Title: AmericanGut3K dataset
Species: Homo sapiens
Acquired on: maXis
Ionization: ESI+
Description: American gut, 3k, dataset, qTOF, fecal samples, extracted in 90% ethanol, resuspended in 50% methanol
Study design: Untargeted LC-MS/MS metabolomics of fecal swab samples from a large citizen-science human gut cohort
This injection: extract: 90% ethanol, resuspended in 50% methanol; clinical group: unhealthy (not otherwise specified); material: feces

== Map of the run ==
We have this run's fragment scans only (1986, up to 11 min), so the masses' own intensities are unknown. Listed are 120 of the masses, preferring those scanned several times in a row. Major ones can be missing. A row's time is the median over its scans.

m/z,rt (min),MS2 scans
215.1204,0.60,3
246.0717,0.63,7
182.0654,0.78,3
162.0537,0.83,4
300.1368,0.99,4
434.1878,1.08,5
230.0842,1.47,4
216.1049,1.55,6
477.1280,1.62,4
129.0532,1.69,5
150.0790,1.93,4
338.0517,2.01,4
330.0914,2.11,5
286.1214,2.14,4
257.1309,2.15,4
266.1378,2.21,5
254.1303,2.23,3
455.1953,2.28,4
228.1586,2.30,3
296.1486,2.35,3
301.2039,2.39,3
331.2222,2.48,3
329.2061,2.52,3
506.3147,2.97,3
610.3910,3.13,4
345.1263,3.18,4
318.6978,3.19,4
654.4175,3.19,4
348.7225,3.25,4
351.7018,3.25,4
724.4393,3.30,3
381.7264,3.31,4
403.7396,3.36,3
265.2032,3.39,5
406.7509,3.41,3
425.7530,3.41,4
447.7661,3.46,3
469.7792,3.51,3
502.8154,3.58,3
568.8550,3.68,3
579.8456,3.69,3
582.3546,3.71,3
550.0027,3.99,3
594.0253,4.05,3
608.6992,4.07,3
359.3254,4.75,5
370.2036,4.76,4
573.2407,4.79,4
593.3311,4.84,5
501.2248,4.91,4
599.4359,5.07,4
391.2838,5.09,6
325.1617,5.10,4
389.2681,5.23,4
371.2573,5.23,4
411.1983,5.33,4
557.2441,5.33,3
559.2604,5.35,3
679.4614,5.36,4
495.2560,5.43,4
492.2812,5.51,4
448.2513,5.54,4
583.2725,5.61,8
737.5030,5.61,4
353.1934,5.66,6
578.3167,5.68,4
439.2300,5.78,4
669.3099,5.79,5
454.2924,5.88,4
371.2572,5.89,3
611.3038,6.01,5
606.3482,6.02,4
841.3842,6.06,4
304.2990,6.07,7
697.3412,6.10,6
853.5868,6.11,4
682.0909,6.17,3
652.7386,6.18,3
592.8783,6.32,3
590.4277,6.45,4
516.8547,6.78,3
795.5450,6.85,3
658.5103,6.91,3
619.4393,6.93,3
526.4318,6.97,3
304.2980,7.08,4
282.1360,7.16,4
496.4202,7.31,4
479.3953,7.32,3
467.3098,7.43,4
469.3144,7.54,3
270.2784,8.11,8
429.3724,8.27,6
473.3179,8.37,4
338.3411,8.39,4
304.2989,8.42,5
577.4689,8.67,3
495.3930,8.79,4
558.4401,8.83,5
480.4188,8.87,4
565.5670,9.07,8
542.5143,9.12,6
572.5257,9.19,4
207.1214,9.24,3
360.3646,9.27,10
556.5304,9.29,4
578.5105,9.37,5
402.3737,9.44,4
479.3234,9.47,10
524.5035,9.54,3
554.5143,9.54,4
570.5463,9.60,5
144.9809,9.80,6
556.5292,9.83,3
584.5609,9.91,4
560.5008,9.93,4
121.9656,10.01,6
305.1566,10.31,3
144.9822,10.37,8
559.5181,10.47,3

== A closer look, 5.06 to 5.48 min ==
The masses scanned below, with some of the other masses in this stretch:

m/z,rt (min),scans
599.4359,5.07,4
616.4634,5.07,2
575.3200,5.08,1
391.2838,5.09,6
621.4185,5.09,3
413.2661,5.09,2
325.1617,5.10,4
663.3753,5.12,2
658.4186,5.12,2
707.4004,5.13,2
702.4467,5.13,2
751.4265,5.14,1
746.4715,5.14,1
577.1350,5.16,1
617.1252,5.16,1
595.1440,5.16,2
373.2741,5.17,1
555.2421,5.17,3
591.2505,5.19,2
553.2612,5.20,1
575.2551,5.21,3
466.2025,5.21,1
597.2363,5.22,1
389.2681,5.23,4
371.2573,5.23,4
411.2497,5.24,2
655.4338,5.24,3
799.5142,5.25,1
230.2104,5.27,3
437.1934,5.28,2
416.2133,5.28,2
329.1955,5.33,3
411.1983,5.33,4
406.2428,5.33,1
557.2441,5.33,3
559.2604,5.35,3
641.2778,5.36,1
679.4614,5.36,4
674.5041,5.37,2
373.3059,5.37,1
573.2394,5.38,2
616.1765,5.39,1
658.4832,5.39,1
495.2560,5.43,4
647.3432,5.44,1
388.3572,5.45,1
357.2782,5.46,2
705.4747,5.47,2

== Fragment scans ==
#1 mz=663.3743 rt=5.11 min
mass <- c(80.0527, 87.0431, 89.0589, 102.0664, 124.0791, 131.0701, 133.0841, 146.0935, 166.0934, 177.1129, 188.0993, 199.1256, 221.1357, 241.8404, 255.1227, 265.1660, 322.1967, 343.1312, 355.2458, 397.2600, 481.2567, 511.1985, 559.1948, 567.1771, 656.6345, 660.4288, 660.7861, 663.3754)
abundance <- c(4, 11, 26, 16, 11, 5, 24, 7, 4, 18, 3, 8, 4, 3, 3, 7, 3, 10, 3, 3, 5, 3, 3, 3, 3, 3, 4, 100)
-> Small ions: 89.0589 C4H9O2+, 87.0431 C4H7O2+. Possible markers: 89.0589 (polyethylene glycol unit).

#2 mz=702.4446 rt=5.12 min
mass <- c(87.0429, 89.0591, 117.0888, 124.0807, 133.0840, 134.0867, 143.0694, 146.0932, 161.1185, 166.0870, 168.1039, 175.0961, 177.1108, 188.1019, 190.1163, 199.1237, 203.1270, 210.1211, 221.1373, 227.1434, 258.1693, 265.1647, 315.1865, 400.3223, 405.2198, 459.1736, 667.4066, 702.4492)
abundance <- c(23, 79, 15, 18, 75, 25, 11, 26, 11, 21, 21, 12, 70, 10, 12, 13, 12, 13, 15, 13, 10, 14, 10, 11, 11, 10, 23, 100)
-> Losses from the precursor: H2O + NH3 to 667.4066. Small ions: 89.0591 C4H9O2+, 87.0429 C4H7O2+. Possible markers: 89.0591 (polyethylene glycol unit).

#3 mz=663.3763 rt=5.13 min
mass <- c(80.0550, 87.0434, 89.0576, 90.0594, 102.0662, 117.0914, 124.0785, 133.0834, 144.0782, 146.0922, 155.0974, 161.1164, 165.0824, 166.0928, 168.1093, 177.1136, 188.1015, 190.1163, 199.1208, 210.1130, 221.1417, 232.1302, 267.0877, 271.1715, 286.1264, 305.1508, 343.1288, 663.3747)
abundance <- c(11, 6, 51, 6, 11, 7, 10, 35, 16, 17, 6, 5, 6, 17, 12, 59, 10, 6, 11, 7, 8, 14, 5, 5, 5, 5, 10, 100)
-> Small ions: 117.0914 C6H13O2+, 87.0434 C4H7O2+.

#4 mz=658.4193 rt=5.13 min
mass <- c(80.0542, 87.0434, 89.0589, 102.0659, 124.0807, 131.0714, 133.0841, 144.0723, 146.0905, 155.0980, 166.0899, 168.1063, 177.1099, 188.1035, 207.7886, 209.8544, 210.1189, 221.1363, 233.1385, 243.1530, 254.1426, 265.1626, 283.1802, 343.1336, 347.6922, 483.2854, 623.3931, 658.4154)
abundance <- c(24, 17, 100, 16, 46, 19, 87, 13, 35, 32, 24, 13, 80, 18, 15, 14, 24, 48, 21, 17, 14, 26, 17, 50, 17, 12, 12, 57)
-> Small ions: 89.0589 C4H9O2+, 87.0434 C4H7O2+. Possible markers: 89.0589 (polyethylene glycol unit).

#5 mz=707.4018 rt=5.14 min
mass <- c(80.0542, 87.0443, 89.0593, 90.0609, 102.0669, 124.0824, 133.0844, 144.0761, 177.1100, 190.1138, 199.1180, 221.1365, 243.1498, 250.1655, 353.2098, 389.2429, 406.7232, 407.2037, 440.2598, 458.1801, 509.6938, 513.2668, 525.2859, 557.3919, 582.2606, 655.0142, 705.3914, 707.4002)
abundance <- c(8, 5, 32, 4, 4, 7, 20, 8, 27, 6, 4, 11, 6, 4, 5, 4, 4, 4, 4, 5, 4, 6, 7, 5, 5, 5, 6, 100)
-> Small ions: 144.0761 C5H10N3O2+, 89.0593 C4H9O2+, 87.0443 C4H7O2+. Possible markers: 89.0593 (polyethylene glycol unit).

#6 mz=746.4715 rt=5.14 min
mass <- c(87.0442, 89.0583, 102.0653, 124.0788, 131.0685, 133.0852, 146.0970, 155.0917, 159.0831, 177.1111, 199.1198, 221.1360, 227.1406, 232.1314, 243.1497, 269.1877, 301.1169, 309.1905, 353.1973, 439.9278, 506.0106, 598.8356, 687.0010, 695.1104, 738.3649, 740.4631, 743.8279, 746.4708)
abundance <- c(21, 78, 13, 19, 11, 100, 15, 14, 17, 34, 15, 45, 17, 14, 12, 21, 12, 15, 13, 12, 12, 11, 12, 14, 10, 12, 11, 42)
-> Small ions: 155.0917 C6H11N4O+, 146.0970 C10H12N+, 102.0653 C3H8N3O+, 87.0442 C4H7O2+.

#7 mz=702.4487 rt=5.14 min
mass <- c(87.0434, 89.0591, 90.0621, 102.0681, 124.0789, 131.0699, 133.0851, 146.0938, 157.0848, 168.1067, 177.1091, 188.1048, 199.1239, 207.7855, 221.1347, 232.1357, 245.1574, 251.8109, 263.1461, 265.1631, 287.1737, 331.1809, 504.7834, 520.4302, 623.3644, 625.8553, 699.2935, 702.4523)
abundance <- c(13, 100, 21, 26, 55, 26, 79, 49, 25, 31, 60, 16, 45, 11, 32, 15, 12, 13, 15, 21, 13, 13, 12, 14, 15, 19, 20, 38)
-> Small ions: 89.0591 C4H9O2+, 87.0434 C4H7O2+. Possible markers: 89.0591 (polyethylene glycol unit).

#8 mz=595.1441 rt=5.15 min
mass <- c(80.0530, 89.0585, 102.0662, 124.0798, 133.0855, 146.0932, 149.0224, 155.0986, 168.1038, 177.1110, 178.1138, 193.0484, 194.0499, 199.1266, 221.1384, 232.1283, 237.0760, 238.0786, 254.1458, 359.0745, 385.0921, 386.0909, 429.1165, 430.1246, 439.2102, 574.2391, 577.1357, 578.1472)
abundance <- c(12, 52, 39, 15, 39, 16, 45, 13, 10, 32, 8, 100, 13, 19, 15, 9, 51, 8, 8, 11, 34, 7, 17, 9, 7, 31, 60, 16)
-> Tentatively O=C(O)c1ccc(C(=O)OCCOC(=O)c2ccc(C(=O)OCCOC(=O)c3ccc(C(=O)OCCO)cc3)cc2)cc1 or a related isomer (C30H26O13, [M+H]+). Confidence 0.51. Class: Carboxylic acids and derivatives.
Chance of each structure for C30H26O13 [M+H]+: O=C(O)c1ccc(C(=O)OCCOC(=O)c2ccc(C(=O)OCCOC(=O)c3ccc(C(=O)OCCO)cc3)cc2)cc1: 32% | none of these: 68%
Fragment ions: 577.1357 C30H25O12+ (loss of H2O) | 429.1165 C22H21O9+ (loss of C8H6O4) | 385.0921 C20H17O8+ | 359.0745 C18H15O8+ | 237.0760 C12H13O5+ | 193.0484 C10H9O4+ | 149.0224 C8H5O3+ | 133.0855 C6H13O3+ | 89.0585 C4H9O2+

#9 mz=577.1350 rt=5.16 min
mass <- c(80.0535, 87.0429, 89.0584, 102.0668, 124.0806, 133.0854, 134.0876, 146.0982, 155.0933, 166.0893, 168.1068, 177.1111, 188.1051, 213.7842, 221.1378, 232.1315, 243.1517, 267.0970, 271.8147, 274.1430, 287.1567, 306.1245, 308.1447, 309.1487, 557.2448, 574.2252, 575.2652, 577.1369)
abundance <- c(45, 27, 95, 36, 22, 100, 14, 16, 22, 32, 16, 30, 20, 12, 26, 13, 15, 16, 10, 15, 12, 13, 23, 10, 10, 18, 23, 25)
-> Appears at about the same time as scan 8, and the two masses fit one molecule, C30H26O13, as [M+H]+ there and [M+H-H2O]+ here. The ion is then C30H25O12+.

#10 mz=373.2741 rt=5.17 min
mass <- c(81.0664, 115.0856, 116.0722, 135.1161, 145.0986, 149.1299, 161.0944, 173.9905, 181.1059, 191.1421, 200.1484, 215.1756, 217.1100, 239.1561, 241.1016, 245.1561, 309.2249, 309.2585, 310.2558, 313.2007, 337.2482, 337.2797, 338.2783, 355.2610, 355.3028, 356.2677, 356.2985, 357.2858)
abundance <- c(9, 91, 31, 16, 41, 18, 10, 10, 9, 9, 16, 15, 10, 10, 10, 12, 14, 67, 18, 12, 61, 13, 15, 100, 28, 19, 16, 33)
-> Composition C24H37O3+; not identified further.

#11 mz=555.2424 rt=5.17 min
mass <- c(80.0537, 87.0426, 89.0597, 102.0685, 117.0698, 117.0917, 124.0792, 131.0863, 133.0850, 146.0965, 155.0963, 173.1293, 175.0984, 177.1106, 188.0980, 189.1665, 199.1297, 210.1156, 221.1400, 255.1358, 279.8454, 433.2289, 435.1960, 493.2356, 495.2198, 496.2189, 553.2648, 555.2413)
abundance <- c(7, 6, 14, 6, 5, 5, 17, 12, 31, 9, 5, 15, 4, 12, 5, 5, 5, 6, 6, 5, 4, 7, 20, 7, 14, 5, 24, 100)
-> Tentative composition C25H40NaO12+. This scan alone may not settle the call.

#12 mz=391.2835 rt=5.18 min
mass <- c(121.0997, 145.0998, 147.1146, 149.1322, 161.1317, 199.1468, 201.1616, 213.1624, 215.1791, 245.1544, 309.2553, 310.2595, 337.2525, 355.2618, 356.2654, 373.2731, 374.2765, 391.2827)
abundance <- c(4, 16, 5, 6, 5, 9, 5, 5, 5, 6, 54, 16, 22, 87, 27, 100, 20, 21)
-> Tentative: 12-Ketolithocholic acid (C24H38O4, [M+H]+), CC(CCC(=O)O)C1CCC2C3CCC4CC(O)CCC4(C)C3CC(=O)C12C, or a close isomer. Compound class: Steroids and steroid derivatives.
Fragment ions: 391.2827 C24H39O4+ precursor | 373.2731 C24H37O3+ (loss of H2O) | 355.2618 C24H35O2+ (loss of 2 H2O) | 337.2525 C24H33O+ (loss of 3 H2O) | 309.2553 C23H33+ | 245.1544 C16H21O2+ (loss of C8H18O2) | 215.1791 C16H23+ (loss of C8H16O4) | 213.1624 C16H21+ (loss of C8H18O4) | 199.1468 C15H19+ (loss of C9H20O4) | 161.1317 C12H17+ | 149.1322 C11H17+

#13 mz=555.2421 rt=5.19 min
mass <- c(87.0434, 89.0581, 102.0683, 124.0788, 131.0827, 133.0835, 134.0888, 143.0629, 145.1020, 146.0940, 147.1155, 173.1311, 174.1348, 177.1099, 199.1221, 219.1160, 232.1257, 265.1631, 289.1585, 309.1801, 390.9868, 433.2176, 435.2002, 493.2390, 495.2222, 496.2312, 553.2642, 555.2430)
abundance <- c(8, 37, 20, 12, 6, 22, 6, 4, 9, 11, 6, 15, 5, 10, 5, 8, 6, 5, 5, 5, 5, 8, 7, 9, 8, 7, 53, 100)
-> Tentative composition C25H40NaO12+. This scan alone may not settle the call.

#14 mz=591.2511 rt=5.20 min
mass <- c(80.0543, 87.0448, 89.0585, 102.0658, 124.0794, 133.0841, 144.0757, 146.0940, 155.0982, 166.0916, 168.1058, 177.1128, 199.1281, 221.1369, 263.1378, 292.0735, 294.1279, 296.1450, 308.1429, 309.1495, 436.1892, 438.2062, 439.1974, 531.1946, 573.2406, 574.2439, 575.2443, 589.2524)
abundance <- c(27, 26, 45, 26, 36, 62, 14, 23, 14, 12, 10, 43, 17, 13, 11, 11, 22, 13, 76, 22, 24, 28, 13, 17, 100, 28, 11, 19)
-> C33H36FN2O7+; most likely C33H35FN2O7 as [M+H]+. No structure assigned. This scan alone may not settle the call. Confidence 0.71.
Fragment ions: 573.2406 C33H34FN2O6+ (loss of H2O) | 531.1946 C30H28FN2O6+ (loss of C3H8O) | 296.1450 C19H19FNO+ | 263.1378 C14H19N2O3+ | 155.0982 C8H12FN2+ | 87.0448 C4H7O2+

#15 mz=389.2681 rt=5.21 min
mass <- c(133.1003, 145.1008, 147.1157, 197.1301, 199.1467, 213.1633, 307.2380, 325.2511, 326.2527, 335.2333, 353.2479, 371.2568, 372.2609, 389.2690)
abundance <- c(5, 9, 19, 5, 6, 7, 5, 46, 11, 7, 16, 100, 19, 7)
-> Composition C24H37O4+; not identified further. Confidence 1.00. Class: Steroids and steroid derivatives.
Fragment ions: 389.2690 C24H37O4+ precursor | 371.2568 C24H35O3+ (loss of H2O) | 353.2479 C24H33O2+ (loss of 2 H2O) | 325.2511 C23H33O+ (loss of CH2O2 + H2O) | 213.1633 C16H21+ (loss of C8H16O4) | 199.1467 C15H19+ (loss of C9H18O4) | 147.1157 C11H15+ | 145.1008 C11H13+ | 133.1003 C10H13+

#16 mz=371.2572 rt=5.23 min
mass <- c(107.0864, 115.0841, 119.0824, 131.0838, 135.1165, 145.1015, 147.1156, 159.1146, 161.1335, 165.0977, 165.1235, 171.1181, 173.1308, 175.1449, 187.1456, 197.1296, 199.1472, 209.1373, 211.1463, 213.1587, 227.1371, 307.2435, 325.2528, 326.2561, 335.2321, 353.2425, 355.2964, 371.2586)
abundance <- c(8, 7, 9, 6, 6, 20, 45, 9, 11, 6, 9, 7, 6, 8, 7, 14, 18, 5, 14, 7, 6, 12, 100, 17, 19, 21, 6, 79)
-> Composition C24H35O3+; not identified further. This scan alone may not settle the call. Confidence 0.97.
Fragment ions: 371.2586 C24H35O3+ precursor | 325.2528 C23H33O+ (loss of CH2O2) | 211.1463 C16H19+ (loss of C8H16O3) | 199.1472 C15H19+ (loss of C9H16O3) | 147.1156 C11H15+ | 145.1015 C11H13+ | 135.1165 C10H15+

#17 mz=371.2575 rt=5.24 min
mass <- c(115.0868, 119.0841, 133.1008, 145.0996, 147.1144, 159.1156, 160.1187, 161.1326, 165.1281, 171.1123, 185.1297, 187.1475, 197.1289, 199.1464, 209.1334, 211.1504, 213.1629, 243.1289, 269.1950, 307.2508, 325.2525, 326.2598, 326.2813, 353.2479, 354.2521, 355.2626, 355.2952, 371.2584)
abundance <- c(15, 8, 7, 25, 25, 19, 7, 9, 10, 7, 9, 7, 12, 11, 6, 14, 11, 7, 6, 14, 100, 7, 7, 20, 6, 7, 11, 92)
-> Composition C24H35O3+; not identified further. This scan alone may not settle the call. Confidence 0.98.
Fragment ions: 371.2584 C24H35O3+ precursor | 353.2479 C24H33O2+ (loss of H2O) | 325.2525 C23H33O+ (loss of CH2O2) | 213.1629 C16H21+ (loss of C8H14O3) | 209.1334 C16H17+ (loss of C8H18O3) | 187.1475 C14H19+ (loss of C10H16O3) | 165.1281 C11H17O+ | 161.1326 C12H17+ | 159.1156 C12H15+ | 133.1008 C10H13+

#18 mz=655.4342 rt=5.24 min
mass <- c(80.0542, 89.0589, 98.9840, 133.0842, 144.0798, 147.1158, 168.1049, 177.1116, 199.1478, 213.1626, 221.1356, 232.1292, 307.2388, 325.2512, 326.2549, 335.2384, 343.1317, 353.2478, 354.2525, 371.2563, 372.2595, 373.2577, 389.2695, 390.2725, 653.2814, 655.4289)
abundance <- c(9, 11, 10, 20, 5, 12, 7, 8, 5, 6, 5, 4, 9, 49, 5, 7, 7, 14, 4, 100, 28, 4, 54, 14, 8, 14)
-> Small ions: 147.1158 C11H15+, 144.0798 C10H10N+, 89.0589 C4H9O2+.

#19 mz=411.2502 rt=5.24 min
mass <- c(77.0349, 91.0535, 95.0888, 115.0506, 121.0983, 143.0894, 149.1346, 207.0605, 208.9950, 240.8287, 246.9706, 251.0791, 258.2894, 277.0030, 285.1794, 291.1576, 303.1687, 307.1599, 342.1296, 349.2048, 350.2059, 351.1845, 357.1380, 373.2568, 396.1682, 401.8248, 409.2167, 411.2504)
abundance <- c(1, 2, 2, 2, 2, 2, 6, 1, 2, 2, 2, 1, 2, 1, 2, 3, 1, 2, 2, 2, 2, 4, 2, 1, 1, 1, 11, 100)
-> Tentative composition C24H36NaO4+.

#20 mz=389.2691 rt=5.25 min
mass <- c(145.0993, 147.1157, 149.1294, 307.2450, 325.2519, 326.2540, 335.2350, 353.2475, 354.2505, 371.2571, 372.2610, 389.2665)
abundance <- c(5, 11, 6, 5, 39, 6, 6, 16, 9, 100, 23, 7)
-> Tentatively 3,12-Diketocholanic acid, CC(CCC(=O)O)C1CCC2C3CCC4CC(=O)CCC4(C)C3CC(=O)C12C or a related isomer (C24H36O4, [M+H]+). Confidence 0.51. Class: Steroids and steroid derivatives.
Chance of each structure for C24H36O4 [M+H]+: 3,12-Diketocholanic acid, CC(CCC(=O)O)C1CCC2C3CCC4CC(=O)CCC4(C)C3CC(=O)C12C: 32% | 7,12-Dioxo-5beta-cholan-24-oic acid, CC(CCC(=O)O)C1CCC2C3C(=O)CC4CCCCC4(C)C3CC(=O)C12C: 5% | none of these: 63%
Fragment ions: 389.2665 C24H37O4+ precursor | 371.2571 C24H35O3+ (loss of H2O) | 353.2475 C24H33O2+ (loss of 2 H2O) | 335.2350 C24H31O+ (loss of 3 H2O) | 325.2519 C23H33O+ (loss of CH2O2 + H2O) | 147.1157 C11H15+

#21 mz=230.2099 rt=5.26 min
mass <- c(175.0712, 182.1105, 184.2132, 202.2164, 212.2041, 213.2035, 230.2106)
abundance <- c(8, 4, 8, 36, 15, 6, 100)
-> Tentative composition C13H28NO2+. This scan alone may not settle the call.

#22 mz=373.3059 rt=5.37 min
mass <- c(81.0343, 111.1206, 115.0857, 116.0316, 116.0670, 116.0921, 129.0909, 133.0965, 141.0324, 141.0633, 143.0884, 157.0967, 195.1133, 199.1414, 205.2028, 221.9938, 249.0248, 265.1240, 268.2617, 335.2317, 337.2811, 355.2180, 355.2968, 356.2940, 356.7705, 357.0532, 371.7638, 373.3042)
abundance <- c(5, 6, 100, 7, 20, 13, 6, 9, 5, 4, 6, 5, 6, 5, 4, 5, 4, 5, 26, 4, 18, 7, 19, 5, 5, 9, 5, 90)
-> C20H41N2O4+; most likely C20H40N2O4 as [M+H]+. No structure assigned. Confidence 0.92.
Fragment ions: 373.3042 C20H41N2O4+ precursor | 355.2968 C20H39N2O3+ (loss of H2O) | 268.2617 C17H34NO+ (loss of C3H7NO3) | 195.1133 C10H15N2O2+ | 157.0967 C7H13N2O2+ | 133.0965 C5H13N2O2+ | 129.0909 C7H13O2+ | 115.0857 C5H11N2O+ | 81.0343 C5H5O+

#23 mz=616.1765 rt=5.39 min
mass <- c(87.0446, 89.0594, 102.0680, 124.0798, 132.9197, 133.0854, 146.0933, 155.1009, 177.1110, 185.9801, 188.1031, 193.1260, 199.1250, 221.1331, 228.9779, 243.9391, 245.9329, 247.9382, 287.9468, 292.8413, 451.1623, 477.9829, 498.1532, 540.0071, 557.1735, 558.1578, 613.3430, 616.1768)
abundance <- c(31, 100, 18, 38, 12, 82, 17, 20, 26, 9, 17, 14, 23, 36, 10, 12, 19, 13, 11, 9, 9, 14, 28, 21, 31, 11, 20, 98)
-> Small ions: 89.0594 C4H9O2+, 87.0446 C4H7O2+. Possible markers: 89.0594 (polyethylene glycol unit).

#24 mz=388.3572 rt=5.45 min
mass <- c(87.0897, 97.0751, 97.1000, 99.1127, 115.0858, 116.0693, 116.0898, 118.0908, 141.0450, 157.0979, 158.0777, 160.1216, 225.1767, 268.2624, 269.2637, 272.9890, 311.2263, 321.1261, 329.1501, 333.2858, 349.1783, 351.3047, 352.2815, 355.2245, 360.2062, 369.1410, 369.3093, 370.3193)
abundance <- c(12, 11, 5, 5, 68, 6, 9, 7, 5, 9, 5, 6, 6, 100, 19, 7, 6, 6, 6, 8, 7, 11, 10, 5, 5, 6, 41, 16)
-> Tentative composition C26H46NO+.

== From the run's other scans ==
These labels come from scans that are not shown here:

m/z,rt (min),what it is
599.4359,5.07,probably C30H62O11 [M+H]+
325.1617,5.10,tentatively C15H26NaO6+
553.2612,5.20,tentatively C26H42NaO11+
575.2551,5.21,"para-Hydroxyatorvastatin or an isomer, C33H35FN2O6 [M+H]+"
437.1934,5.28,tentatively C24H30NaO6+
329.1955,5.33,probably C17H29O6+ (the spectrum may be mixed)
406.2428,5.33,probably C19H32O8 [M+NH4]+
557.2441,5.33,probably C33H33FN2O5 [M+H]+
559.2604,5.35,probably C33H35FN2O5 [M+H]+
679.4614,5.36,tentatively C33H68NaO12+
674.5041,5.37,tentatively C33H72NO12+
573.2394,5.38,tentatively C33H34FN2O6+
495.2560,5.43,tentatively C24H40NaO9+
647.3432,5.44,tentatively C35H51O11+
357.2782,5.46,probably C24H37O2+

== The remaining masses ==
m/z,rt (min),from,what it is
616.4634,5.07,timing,probably [M+NH4]+ of the molecule that gives 599.4359 (C30H62O11)
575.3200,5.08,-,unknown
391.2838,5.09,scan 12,"tentatively 12-Ketolithocholic acid or an isomer, C24H38O4 [M+H]+"
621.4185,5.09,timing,probably [M+Na]+ of the molecule that gives 599.4359 (C30H62O11)
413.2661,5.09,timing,probably [M+Na]+ of the molecule that gives 391.2838 (tentatively 12-Ketolithocholic acid or an isomer)
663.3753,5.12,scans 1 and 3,unknown
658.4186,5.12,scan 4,unknown
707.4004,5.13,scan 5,unknown
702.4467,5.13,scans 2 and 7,unknown
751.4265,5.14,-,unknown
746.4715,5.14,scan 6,unknown
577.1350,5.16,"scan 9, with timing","probably [M+H-H2O]+ of the molecule that gives 595.1440 (C30H26O13), usually a lab contaminant"
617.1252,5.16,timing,"probably [M+Na]+ of the molecule that gives 595.1440 (C30H26O13), usually a lab contaminant"
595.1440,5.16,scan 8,"tentatively O=C(O)c1ccc(C(=O)OCCOC(=O)c2ccc(C(=O)OCCOC(=O)c3ccc(C(=O)OCCO)cc3)cc2)cc1 or an isomer, C30H26O13 [M+H]+, usually a lab contaminant"
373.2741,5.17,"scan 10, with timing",probably [M+H-H2O]+ of the molecule that gives 391.2838 (tentatively 12-Ketolithocholic acid or an isomer)
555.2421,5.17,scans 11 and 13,tentatively C25H40NaO12+
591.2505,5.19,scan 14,probably C33H35FN2O7 [M+H]+
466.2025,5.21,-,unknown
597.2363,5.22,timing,probably [M+Na]+ of the molecule that gives 575.2551 (para-Hydroxyatorvastatin or an isomer)
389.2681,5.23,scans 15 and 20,"tentatively 3,12-Diketocholanic acid or an isomer, C24H36O4 [M+H]+"
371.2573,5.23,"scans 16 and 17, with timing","probably [M+H-H2O]+ of the molecule that gives 389.2681 (tentatively 3,12-Diketocholanic acid or an isomer)"
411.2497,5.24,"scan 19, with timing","probably [M+Na]+ of the molecule that gives 389.2681 (tentatively 3,12-Diketocholanic acid or an isomer)"
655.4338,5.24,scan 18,unknown
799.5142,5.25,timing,"probably [2M+Na]+ of the molecule that gives 389.2681 (tentatively 3,12-Diketocholanic acid or an isomer)"
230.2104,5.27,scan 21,tentatively C13H28NO2+
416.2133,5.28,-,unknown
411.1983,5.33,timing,probably [M+Na]+ of the molecule that gives 406.2428 (C19H32O8)
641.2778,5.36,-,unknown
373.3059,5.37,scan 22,probably C20H40N2O4 [M+H]+
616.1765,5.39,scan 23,unknown
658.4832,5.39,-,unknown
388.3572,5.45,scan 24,tentatively C26H46NO+
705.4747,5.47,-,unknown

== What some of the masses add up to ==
- At 5.07 min, 3 masses probably come from one molecule, C30H62O11: 599.4359 [M+H]+, 621.4185 [M+Na]+ and 616.4634 [M+NH4]+.
- At 5.09 min, 3 masses probably come from one molecule, tentatively 12-Ketolithocholic acid or an isomer (C24H38O4): 391.2838 [M+H]+, 413.2661 [M+Na]+ and 373.2741 [M+H-H2O]+.
- At 5.16 min, 3 masses probably come from one molecule, tentatively O=C(O)c1ccc(C(=O)OCCOC(=O)c2ccc(C(=O)OCCOC(=O)c3ccc(C(=O)OCCO)cc3)cc2)cc1 or an isomer (C30H26O13), usually a lab contaminant: 595.1440 [M+H]+, 617.1252 [M+Na]+ and 577.1350 [M+H-H2O]+.
- At 5.21 min, 2 masses probably come from one molecule, para-Hydroxyatorvastatin or an isomer (C33H35FN2O6): 575.2551 [M+H]+ and 597.2363 [M+Na]+.
- At 5.23 min, 4 masses probably come from one molecule, tentatively 3,12-Diketocholanic acid or an isomer (C24H36O4): 389.2681 [M+H]+, 411.2497 [M+Na]+, 371.2573 [M+H-H2O]+ and 799.5142 [2M+Na]+.
- At 5.33 min, 2 masses probably come from one molecule, C19H32O8: 406.2428 [M+NH4]+ and 411.1983 [M+Na]+.